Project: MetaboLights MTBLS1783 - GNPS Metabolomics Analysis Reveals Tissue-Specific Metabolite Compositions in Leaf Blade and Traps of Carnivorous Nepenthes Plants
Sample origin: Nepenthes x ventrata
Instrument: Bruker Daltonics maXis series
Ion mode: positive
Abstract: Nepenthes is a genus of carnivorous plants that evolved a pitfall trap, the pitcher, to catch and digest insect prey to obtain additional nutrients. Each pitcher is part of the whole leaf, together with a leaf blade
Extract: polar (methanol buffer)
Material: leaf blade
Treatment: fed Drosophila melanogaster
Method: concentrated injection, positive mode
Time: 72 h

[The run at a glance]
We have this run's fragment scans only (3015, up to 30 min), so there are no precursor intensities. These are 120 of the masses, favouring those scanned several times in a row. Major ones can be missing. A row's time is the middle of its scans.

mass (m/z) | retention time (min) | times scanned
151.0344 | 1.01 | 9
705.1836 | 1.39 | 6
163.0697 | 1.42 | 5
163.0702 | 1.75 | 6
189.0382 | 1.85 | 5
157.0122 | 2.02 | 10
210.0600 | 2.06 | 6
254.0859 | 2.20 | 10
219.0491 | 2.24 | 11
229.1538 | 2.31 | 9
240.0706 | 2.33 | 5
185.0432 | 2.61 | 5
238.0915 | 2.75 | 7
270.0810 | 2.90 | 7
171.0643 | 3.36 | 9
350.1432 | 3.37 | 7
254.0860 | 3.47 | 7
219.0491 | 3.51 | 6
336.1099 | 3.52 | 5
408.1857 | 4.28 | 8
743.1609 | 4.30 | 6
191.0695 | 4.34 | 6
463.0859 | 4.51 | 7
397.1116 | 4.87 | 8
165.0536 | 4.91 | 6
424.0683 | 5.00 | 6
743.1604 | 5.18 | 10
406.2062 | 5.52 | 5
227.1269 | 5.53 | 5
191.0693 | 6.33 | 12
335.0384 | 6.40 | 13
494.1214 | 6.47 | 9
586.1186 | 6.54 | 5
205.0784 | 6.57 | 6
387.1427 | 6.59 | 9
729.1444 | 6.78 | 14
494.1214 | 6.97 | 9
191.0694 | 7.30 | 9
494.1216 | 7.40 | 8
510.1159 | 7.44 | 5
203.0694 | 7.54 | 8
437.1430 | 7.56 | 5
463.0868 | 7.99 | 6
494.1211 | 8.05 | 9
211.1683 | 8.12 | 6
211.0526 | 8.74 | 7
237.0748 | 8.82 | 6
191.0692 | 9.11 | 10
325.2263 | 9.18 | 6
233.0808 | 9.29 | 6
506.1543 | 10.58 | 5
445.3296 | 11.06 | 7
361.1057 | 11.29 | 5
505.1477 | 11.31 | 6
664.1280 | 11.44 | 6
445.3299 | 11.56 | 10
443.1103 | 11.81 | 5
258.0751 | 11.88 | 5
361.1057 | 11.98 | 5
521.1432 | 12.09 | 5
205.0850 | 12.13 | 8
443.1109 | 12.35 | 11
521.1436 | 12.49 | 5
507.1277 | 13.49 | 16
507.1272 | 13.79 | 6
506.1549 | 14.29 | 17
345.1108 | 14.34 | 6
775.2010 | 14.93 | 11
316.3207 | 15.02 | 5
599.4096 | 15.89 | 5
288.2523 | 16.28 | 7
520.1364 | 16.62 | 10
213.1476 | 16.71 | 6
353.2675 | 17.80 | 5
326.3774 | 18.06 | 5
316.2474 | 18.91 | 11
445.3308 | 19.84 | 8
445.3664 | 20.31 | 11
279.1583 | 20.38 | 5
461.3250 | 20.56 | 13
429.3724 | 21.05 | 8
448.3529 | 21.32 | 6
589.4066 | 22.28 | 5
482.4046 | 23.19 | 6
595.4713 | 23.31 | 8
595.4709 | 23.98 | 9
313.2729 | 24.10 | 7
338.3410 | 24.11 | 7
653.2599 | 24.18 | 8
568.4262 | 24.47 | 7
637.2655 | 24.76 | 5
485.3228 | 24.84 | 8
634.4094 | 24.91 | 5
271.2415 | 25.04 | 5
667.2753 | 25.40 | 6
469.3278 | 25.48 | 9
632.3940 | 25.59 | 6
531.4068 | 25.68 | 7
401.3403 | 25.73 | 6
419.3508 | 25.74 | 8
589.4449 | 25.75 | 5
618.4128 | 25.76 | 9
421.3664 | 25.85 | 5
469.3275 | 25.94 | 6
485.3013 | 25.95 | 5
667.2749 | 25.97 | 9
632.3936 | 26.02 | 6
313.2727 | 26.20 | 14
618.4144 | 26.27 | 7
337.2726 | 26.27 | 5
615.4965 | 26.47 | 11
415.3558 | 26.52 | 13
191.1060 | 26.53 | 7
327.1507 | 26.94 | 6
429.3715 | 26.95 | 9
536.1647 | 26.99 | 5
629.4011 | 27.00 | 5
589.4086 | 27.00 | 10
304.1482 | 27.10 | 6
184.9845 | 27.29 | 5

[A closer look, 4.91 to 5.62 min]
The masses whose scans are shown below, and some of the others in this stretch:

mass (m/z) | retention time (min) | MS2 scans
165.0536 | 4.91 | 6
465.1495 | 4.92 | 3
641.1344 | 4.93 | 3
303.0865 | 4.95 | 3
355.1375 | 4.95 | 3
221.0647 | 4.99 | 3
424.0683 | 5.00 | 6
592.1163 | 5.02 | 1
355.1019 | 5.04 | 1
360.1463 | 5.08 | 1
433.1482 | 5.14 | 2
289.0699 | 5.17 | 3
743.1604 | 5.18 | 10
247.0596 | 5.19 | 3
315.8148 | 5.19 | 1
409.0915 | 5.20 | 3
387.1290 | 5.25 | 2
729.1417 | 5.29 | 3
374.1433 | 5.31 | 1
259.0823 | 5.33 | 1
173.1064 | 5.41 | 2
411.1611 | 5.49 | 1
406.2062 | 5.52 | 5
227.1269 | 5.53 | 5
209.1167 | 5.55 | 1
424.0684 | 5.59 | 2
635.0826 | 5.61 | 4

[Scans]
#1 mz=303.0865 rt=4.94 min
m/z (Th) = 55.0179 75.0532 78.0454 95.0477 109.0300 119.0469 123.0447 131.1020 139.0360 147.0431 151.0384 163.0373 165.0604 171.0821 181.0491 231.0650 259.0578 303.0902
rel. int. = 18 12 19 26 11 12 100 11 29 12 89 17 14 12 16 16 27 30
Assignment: Ion formula probably C16H15O6+. A better scan would help confirm this.
Peak formulas, by exact mass: m/z 55.0179 C3H3O+; m/z 78.0454 C6H6+•; m/z 123.0447 C7H7O2+; m/z 147.0431 C9H7O2+; m/z 151.0384 C8H7O3+; m/z 181.0491 C9H9O4+; m/z 231.0650 C13H11O4+ (loss of C3H4O2)

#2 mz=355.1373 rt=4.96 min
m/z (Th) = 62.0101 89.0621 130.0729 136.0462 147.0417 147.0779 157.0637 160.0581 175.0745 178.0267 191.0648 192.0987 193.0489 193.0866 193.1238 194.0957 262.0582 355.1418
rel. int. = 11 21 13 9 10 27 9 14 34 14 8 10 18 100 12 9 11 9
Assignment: Ion formula C17H23O8+; adduct and structure open. A better scan would help confirm this.

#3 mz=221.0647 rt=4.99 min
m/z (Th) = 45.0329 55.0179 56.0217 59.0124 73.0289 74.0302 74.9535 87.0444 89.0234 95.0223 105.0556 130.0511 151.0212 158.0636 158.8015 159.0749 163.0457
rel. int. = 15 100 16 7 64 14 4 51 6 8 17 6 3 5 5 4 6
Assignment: C8H13O7+; most likely C8H12O7 as [M+H]+. No structure assigned.
Peak formulas, by exact mass: m/z 45.0329 C2H5O+; m/z 55.0179 C3H3O+; m/z 59.0124 C2H3O2+; m/z 73.0289 C3H5O2+; m/z 87.0444 C4H7O2+; m/z 89.0234 C3H5O3+

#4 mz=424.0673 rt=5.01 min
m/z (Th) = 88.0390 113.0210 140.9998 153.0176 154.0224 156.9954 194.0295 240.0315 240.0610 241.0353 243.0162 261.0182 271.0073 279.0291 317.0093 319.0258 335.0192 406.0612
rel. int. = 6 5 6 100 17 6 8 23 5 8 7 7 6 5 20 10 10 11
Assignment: C18H18NO9S+; most likely C18H17NO9S as [M+H]+. No structure assigned.
Peak formulas, by exact mass: m/z 88.0390 C3H6NO2+; m/z 140.9998 C6H5O2S+; m/z 153.0176 C7H5O4+; m/z 156.9954 C6H5O3S+; m/z 194.0295 C5H8NO7+; m/z 240.0315 C10H10NO4S+; m/z 243.0162 C6H11O8S+; m/z 271.0073 C10H7O9+; m/z 319.0258 C15H11O6S+
Chance of each structure for C18H17NO9S [M+H]+: NC(CSc1c(C2Oc3cc(O)cc(O)c3C(=O)C2O)ccc(O)c1O)C(=O)O (in silico), p=0.11; NC(CSc1cc(C2Oc3cc(O)cc(O)c3C(=O)C2O)cc(O)c1O)C(=O)O (in silico), p=0.03; other, p=0.86

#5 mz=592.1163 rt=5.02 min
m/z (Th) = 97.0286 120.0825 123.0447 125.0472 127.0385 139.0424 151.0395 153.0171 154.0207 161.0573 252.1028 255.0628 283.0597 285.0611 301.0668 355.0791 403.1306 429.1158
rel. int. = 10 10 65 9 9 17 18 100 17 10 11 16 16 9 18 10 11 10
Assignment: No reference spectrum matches. No confident formula. By mass alone: 127.0385 C6H7O3+, 97.0286 C5H5O2+.

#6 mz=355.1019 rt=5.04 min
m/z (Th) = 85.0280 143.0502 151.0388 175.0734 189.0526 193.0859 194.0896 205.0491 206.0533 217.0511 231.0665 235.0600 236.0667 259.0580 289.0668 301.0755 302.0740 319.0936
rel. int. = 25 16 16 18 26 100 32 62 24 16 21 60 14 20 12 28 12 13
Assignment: C16H19O9+; most likely C16H18O9 as [M+H]+. No structure assigned.

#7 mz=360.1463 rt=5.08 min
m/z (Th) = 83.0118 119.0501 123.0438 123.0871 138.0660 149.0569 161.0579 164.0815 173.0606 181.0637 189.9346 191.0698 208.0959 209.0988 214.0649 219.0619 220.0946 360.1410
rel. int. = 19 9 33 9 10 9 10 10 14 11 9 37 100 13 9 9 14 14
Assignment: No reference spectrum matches. No confident formula. By mass alone: 138.0660 C6H8N3O+, 123.0438 C7H7O2+.

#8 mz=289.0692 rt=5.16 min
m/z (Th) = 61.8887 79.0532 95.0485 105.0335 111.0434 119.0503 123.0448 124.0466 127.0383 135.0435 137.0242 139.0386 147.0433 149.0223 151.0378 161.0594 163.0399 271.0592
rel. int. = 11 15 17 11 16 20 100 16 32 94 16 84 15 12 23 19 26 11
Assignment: C15H13O6+; most likely C15H12O6 as [M+H]+. No structure assigned.
Peak formulas, by exact mass: m/z 79.0532 C6H7+; m/z 95.0485 C6H7O+; m/z 105.0335 C7H5O+; m/z 111.0434 C6H7O2+; m/z 123.0448 C7H7O2+; m/z 127.0383 C6H7O3+; m/z 135.0435 C8H7O2+; m/z 139.0386 C7H7O3+; m/z 147.0433 C9H7O2+; m/z 149.0223 C8H5O3+; m/z 151.0378 C8H7O3+; m/z 161.0594 C10H9O2+; m/z 271.0592 C15H11O5+ (loss of H2O)
Chance of each structure for C15H12O6 [M+H]+: O=C1Cc2c(O)cc(O)cc2OC1c1ccc(O)c(O)c1, p=0.13; 2-(3,4-dihydroxyphenyl)-4H-chromene-4,5,7-triol, Oc1cc(O)c2c(c1)OC(c1ccc(O)c(O)c1)=CC2O, p=0.06; 4-(5,7-dihydroxy-2H-chromen-3-yl)benzene-1,2,3-triol, Oc1cc(O)c2c(c1)OCC(c1ccc(O)c(O)c1O)=C2, p=0.03; other, p=0.78

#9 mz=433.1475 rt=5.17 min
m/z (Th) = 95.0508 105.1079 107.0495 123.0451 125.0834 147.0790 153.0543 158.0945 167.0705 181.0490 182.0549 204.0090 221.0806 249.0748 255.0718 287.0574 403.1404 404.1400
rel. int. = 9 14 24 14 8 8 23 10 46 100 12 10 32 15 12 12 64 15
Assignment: Ion formula C22H25O9+; adduct and structure open.
Peak formulas, by exact mass: m/z 107.0495 C7H7O+; m/z 153.0543 C8H9O3+; m/z 167.0705 C9H11O3+; m/z 181.0490 C9H9O4+; m/z 221.0806 C12H13O4+; m/z 249.0748 C13H13O5+

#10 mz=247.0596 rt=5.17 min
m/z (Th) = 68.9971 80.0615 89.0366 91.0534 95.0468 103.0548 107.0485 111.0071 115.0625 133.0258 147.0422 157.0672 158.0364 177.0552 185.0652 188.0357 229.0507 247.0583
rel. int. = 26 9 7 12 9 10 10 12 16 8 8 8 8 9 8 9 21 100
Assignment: Ion formula probably C13H11O5+.

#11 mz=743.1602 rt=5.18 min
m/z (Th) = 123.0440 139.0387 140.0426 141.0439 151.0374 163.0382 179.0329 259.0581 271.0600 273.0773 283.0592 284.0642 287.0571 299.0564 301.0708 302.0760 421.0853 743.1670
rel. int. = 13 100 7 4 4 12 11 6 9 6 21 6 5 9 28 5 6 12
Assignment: Ion formula probably C35H35O16S+. A better scan would help confirm this.
Peak formulas, by exact mass: m/z 123.0440 C7H7O2+; m/z 139.0387 C7H7O3+; m/z 163.0382 C9H7O3+; m/z 179.0329 C9H7O4+; m/z 259.0581 C18H11S+; m/z 271.0600 C15H11O5+; m/z 283.0592 C16H11O5+; m/z 287.0571 C12H15O6S+; m/z 301.0708 C16H13O6+; m/z 743.1670 precursor

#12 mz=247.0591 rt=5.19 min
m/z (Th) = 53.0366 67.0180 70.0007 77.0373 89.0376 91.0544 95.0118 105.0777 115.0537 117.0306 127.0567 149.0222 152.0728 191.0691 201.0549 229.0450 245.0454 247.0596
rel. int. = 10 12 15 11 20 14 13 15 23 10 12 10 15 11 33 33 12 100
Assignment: Ion formula C13H11O5+; adduct and structure open.

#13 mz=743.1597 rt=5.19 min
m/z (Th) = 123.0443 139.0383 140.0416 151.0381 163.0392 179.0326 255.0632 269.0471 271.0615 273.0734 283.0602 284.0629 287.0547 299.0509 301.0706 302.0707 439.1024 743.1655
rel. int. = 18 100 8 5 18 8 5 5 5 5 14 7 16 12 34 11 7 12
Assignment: Ion formula probably C35H35O16S+. A better scan would help confirm this.
Peak formulas, by exact mass: m/z 123.0443 C7H7O2+; m/z 139.0383 C7H7O3+; m/z 151.0381 C8H7O3+; m/z 163.0392 C9H7O3+; m/z 179.0326 C9H7O4+; m/z 269.0471 C12H13O5S+; m/z 273.0734 C19H13S+; m/z 283.0602 C16H11O5+; m/z 287.0547 C15H11O6+; m/z 299.0509 C20H11OS+; m/z 301.0706 C16H13O6+; m/z 439.1024 C23H19O9+; m/z 743.1655 precursor

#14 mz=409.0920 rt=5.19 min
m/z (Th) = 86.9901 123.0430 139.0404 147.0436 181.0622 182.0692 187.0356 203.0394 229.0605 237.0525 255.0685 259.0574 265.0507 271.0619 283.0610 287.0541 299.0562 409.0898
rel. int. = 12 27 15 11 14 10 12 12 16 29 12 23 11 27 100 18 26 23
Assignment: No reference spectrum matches. No confident formula.

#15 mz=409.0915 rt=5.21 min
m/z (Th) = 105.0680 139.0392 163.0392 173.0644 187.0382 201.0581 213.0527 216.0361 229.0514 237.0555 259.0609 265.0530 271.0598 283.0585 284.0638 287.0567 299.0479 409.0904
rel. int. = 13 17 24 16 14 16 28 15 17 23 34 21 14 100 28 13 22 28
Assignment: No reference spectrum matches. No confident formula. By mass alone: 139.0392 C7H7O3+.

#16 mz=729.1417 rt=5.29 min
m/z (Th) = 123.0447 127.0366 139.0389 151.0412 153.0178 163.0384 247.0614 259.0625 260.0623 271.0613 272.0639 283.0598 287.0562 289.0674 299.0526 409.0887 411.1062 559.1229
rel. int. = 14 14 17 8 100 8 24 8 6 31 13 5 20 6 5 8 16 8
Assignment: C37H29O16+; most likely C37H28O16 as [M+H]+. No structure assigned.
Peak formulas, by exact mass: m/z 123.0447 C7H7O2+; m/z 139.0389 C7H7O3+; m/z 153.0178 C7H5O4+; m/z 163.0384 C9H7O3+; m/z 283.0598 C16H11O5+; m/z 411.1062 C22H19O8+; m/z 559.1229 C30H23O11+

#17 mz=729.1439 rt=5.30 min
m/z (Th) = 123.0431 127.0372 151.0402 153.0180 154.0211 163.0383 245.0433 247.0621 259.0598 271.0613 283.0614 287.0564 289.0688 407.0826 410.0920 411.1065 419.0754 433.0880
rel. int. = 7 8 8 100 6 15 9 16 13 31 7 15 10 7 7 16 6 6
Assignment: C37H29O16+; most likely C37H28O16 as [M+H]+. No structure assigned.
Peak formulas, by exact mass: m/z 123.0431 C7H7O2+; m/z 153.0180 C7H5O4+; m/z 163.0383 C9H7O3+; m/z 245.0433 C13H9O5+; m/z 259.0598 C14H11O5+; m/z 289.0688 C15H13O6+; m/z 411.1065 C22H19O8+; m/z 419.0754 C23H15O8+

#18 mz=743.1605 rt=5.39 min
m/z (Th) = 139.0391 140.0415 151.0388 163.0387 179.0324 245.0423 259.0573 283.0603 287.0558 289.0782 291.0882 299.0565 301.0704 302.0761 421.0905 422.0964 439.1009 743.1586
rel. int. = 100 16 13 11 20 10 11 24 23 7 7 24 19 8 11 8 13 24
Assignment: Ion formula probably C35H35O16S+. A better scan would help confirm this.
Peak formulas, by exact mass: m/z 139.0391 C7H7O3+; m/z 151.0388 C8H7O3+; m/z 163.0387 C9H7O3+; m/z 245.0423 C17H9S+; m/z 259.0573 C18H11S+; m/z 283.0603 C16H11O5+; m/z 291.0882 C12H19O6S+; m/z 299.0565 C13H15O6S+; m/z 301.0704 C16H13O6+; m/z 421.0905 C23H17O8+; m/z 439.1009 C23H19O9+; m/z 743.1586 precursor

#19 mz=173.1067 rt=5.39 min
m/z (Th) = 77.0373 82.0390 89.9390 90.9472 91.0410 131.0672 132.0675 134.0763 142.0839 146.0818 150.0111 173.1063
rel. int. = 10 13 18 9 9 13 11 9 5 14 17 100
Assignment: Ion formula C11H13N2+; adduct and structure open. A better scan would help confirm this.

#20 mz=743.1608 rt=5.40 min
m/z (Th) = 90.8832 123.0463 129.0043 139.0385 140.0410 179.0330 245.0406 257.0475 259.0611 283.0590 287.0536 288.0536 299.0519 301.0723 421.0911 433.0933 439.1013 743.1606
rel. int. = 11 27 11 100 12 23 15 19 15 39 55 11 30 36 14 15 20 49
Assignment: Ion formula probably C35H35O16S+. A better scan would help confirm this.
Peak formulas, by exact mass: m/z 123.0463 C4H11O2S+; m/z 139.0385 C7H7O3+; m/z 179.0330 C9H7O4+; m/z 245.0406 C17H9S+; m/z 257.0475 C11H13O5S+; m/z 283.0590 C16H11O5+; m/z 287.0536 C15H11O6+; m/z 299.0519 C20H11OS+; m/z 301.0723 C13H17O6S+; m/z 421.0911 C23H17O8+; m/z 433.0933 C21H21O8S+; m/z 439.1013 C23H19O9+; m/z 743.1606 precursor

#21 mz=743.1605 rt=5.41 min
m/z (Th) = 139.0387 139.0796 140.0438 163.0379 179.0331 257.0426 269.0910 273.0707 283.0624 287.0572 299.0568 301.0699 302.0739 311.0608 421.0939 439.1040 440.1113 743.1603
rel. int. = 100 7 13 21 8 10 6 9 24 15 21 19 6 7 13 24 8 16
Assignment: Ion formula probably C35H35O16S+. A better scan would help confirm this.
Peak formulas, by exact mass: m/z 139.0387 C7H7O3+; m/z 163.0379 C9H7O3+; m/z 179.0331 C9H7O4+; m/z 283.0624 C13H15O5S+; m/z 287.0572 C12H15O6S+; m/z 299.0568 C13H15O6S+; m/z 301.0699 C16H13O6+; m/z 311.0608 C10H15O11+; m/z 421.0939 C20H21O8S+; m/z 439.1040 C20H23O9S+; m/z 743.1603 precursor

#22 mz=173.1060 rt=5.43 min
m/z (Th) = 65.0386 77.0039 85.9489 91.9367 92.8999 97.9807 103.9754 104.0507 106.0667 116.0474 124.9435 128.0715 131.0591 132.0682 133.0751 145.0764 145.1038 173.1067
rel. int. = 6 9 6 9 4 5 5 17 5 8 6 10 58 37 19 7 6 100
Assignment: Ion formula probably C11H13N2+. A better scan would help confirm this.

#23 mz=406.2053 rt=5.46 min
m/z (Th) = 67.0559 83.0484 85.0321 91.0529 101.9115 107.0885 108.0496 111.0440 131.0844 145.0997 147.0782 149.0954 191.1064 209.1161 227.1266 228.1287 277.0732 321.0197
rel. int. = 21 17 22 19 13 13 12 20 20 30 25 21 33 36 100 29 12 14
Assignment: [M+NH4]+ of C18H28O9; a weak lead is 12:4+3O fatty acyl hexoside, O=C(O)CC1CCC(=O)C1CC=CCCOC1OC(CO)C(O)C(O)C1O or something close to it. Class: Fatty Acyls.
Peak formulas, by exact mass: m/z 83.0484 C5H7O+; m/z 111.0440 C6H7O2+; m/z 131.0844 C10H11+; m/z 149.0954 C10H13O+; m/z 191.1064 C12H15O2+; m/z 209.1161 C12H17O3+; m/z 227.1266 C12H19O4+
Chance of each structure for C18H28O9 [M+NH4]+: 12:4+3O fatty acyl hexoside, O=C(O)CC1CCC(=O)C1CC=CCCOC1OC(CO)C(O)C(O)C1O, p=0.21; O=C(O)CC1CCC(=O)C1CC=CCCOC1C(CO)OC(O)C(O)C1O, p=0.09; beta-Glucopyranosyl-11-hydroxyjasmonic acid, CC(C=CCC1C(=O)CCC1CC(=O)O)OC1OC(CO)C(O)C(O)C1O, p=0.06; other, p=0.64

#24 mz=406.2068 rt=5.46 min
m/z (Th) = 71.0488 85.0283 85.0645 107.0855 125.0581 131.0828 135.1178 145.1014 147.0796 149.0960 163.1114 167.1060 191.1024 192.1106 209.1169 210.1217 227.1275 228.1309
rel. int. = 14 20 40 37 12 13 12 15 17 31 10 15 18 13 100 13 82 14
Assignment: [M+NH4]+ of C18H28O9; a weak lead is 12:4+3O fatty acyl hexoside, O=C(O)CC1CCC(=O)C1CC=CCCOC1OC(CO)C(O)C(O)C1O or something close to it.
Peak formulas, by exact mass: m/z 71.0488 C4H7O+; m/z 85.0283 C4H5O2+; m/z 85.0645 C5H9O+; m/z 107.0855 C8H11+; m/z 145.1014 C11H13+; m/z 147.0796 C10H11O+; m/z 149.0960 C10H13O+; m/z 163.1114 C11H15O+; m/z 167.1060 C10H15O2+; m/z 209.1169 C12H17O3+; m/z 227.1275 C12H19O4+
Chance of each structure for C18H28O9 [M+NH4]+: 12:4+3O fatty acyl hexoside, O=C(O)CC1CCC(=O)C1CC=CCCOC1OC(CO)C(O)C(O)C1O, p=0.18; beta-Glucopyranosyl-11-hydroxyjasmonic acid, CC(C=CCC1C(=O)CCC1CC(=O)O)OC1OC(CO)C(O)C(O)C1O, p=0.06; O=C(O)CC1CCC(=O)C1CC=CCCOC1C(CO)OC(O)C(O)C1O, p=0.04; other, p=0.72

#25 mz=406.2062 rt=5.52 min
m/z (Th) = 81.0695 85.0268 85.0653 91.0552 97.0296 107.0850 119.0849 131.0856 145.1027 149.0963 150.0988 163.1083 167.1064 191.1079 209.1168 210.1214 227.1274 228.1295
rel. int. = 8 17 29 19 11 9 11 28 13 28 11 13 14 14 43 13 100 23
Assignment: [M+NH4]+ of C18H28O9; a weak lead is 12:4+3O fatty acyl hexoside, O=C(O)CC1CCC(=O)C1CC=CCCOC1OC(CO)C(O)C(O)C1O or something close to it.
Peak formulas, by exact mass: m/z 81.0695 C6H9+; m/z 85.0653 C5H9O+; m/z 107.0850 C8H11+; m/z 119.0849 C9H11+; m/z 131.0856 C10H11+; m/z 149.0963 C10H13O+; m/z 167.1064 C10H15O2+; m/z 209.1168 C12H17O3+; m/z 227.1274 C12H19O4+
Chance of each structure for C18H28O9 [M+NH4]+: 12:4+3O fatty acyl hexoside, O=C(O)CC1CCC(=O)C1CC=CCCOC1OC(CO)C(O)C(O)C1O, p=0.32; beta-Glucopyranosyl-11-hydroxyjasmonic acid, CC(C=CCC1C(=O)CCC1CC(=O)O)OC1OC(CO)C(O)C(O)C1O, p=0.09; O=C(O)CC1CCC(=O)C1CC=CCCOC1C(CO)OC(O)C(O)C1O, p=0.06; CC(C=CCC1C(=O)CCC1CC(=O)O)OC1(O)C(CO)OCC(O)C1O, p=0.03; other, p=0.50

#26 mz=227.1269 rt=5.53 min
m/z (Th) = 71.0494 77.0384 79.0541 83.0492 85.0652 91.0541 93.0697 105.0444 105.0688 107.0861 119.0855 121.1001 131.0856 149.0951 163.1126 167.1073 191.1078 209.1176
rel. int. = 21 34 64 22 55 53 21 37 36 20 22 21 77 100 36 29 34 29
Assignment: Formula C12H18O4, ion [M+H]+. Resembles 12-hydroxyjasmonic acid (C1(=O)CCC(CC(=O)O)C1CC=CCCO) but not peak for peak; possibly an isomer.
Peak formulas, by exact mass: m/z 77.0384 C6H5+; m/z 79.0541 C6H7+; m/z 83.0492 C5H7O+; m/z 85.0652 C5H9O+; m/z 91.0541 C7H7+; m/z 93.0697 C7H9+; m/z 105.0688 C8H9+; m/z 107.0861 C8H11+; m/z 119.0855 C9H11+; m/z 121.1001 C9H13+; m/z 131.0856 C10H11+; m/z 149.0951 C10H13O+ (loss of C2H6O3); m/z 167.1073 C10H15O2+ (loss of C2H4O2); m/z 209.1176 C12H17O3+ (loss of H2O)

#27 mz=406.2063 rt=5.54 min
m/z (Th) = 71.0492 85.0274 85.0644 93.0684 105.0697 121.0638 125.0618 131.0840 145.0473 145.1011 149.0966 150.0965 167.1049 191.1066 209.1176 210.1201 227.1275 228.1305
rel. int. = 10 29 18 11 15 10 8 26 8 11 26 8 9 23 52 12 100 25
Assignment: [M+NH4]+ of C18H28O9; a weak lead is 12:4+3O fatty acyl hexoside, O=C(O)CC1CCC(=O)C1CC=CCCOC1OC(CO)C(O)C(O)C1O or something close to it. Class: Fatty Acyls.
Peak formulas, by exact mass: m/z 71.0492 C4H7O+; m/z 85.0274 C4H5O2+; m/z 85.0644 C5H9O+; m/z 105.0697 C8H9+; m/z 121.0638 C8H9O+; m/z 145.1011 C11H13+; m/z 149.0966 C10H13O+; m/z 191.1066 C12H15O2+; m/z 209.1176 C12H17O3+; m/z 227.1275 C12H19O4+
Chance of each structure for C18H28O9 [M+NH4]+: 12:4+3O fatty acyl hexoside, O=C(O)CC1CCC(=O)C1CC=CCCOC1OC(CO)C(O)C(O)C1O, p=0.32; beta-Glucopyranosyl-11-hydroxyjasmonic acid, CC(C=CCC1C(=O)CCC1CC(=O)O)OC1OC(CO)C(O)C(O)C1O, p=0.09; O=C(O)CC1CCC(=O)C1CC=CCCOC1C(CO)OC(O)C(O)C1O, p=0.06; CC(C=CCC1C(=O)CCC1CC(=O)O)OC1(O)C(CO)OCC(O)C1O, p=0.03; other, p=0.50

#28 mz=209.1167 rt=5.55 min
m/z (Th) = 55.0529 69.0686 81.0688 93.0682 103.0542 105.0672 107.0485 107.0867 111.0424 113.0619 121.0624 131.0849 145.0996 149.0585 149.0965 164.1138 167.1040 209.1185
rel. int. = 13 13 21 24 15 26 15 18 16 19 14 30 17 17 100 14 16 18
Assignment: Elutes with scan 26, and the two masses fit one molecule, C12H18O4, as [M+H]+ there and [M+H-H2O]+ here. That would make the ion C12H17O3+.

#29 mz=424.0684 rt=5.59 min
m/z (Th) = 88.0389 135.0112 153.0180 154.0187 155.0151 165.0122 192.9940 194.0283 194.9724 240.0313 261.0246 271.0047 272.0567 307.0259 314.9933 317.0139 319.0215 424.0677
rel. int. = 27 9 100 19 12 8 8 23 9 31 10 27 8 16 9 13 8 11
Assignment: C18H18NO9S+; most likely C18H17NO9S as [M+H]+. No structure assigned. A better scan would help confirm this.
Peak formulas, by exact mass: m/z 88.0389 C3H6NO2+; m/z 135.0112 C4H7O3S+; m/z 153.0180 C7H5O4+; m/z 155.0151 C7H7O2S+; m/z 192.9940 C9H5O3S+; m/z 194.0283 C5H8NO7+; m/z 240.0313 C10H10NO4S+; m/z 261.0246 C9H9O9+; m/z 307.0259 C14H11O6S+; m/z 424.0677 precursor

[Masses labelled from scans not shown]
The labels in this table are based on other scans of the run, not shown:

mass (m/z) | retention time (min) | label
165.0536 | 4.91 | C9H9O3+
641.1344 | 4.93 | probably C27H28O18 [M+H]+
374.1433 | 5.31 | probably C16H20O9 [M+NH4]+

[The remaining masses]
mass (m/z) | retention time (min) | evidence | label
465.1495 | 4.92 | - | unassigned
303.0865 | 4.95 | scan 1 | tentatively C16H15O6+
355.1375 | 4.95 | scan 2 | probably C17H23O8+
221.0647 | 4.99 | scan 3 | probably C8H12O7 [M+H]+
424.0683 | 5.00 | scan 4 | probably C18H17NO9S [M+H]+
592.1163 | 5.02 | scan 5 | unassigned
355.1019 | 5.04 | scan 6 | probably C16H18O9 [M+H]+
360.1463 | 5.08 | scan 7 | unassigned
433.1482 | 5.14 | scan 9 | C22H25O9+
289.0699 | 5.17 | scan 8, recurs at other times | probably C15H12O6 [M+H]+ (perhaps background, or a peak's tail)
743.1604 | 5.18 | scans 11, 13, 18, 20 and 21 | tentatively C35H35O16S+
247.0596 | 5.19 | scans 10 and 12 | tentatively C13H11O5+
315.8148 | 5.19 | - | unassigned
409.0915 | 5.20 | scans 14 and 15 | unassigned
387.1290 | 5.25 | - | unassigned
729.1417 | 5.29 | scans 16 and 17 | probably C37H28O16 [M+H]+
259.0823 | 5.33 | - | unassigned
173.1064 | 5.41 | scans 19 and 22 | probably C11H13N2+
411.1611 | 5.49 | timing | probably [M+Na]+ of the molecule that gives 406.2062 (tentatively 12:4+3O fatty acyl hexoside or an isomer)
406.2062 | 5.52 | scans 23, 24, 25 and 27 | tentatively 12:4+3O fatty acyl hexoside or an isomer, C18H28O9 [M+NH4]+
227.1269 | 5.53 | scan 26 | tentatively 12-hydroxyjasmonic acid or an isomer, C12H18O4 [M+H]+
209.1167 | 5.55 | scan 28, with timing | probably [M+H-H2O]+ of the molecule that gives 227.1269 (tentatively 12-hydroxyjasmonic acid or an isomer)
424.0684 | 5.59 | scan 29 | probably C18H17NO9S [M+H]+
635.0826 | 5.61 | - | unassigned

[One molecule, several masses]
- At 5.52 min, 2 masses probably come from one molecule, tentatively 12:4+3O fatty acyl hexoside or an isomer (C18H28O9): 406.2062 [M+NH4]+ and 411.1611 [M+Na]+.
- At 5.53 min, 2 masses probably come from one molecule, tentatively 12-hydroxyjasmonic acid or an isomer (C12H18O4): 227.1269 [M+H]+ and 209.1167 [M+H-H2O]+.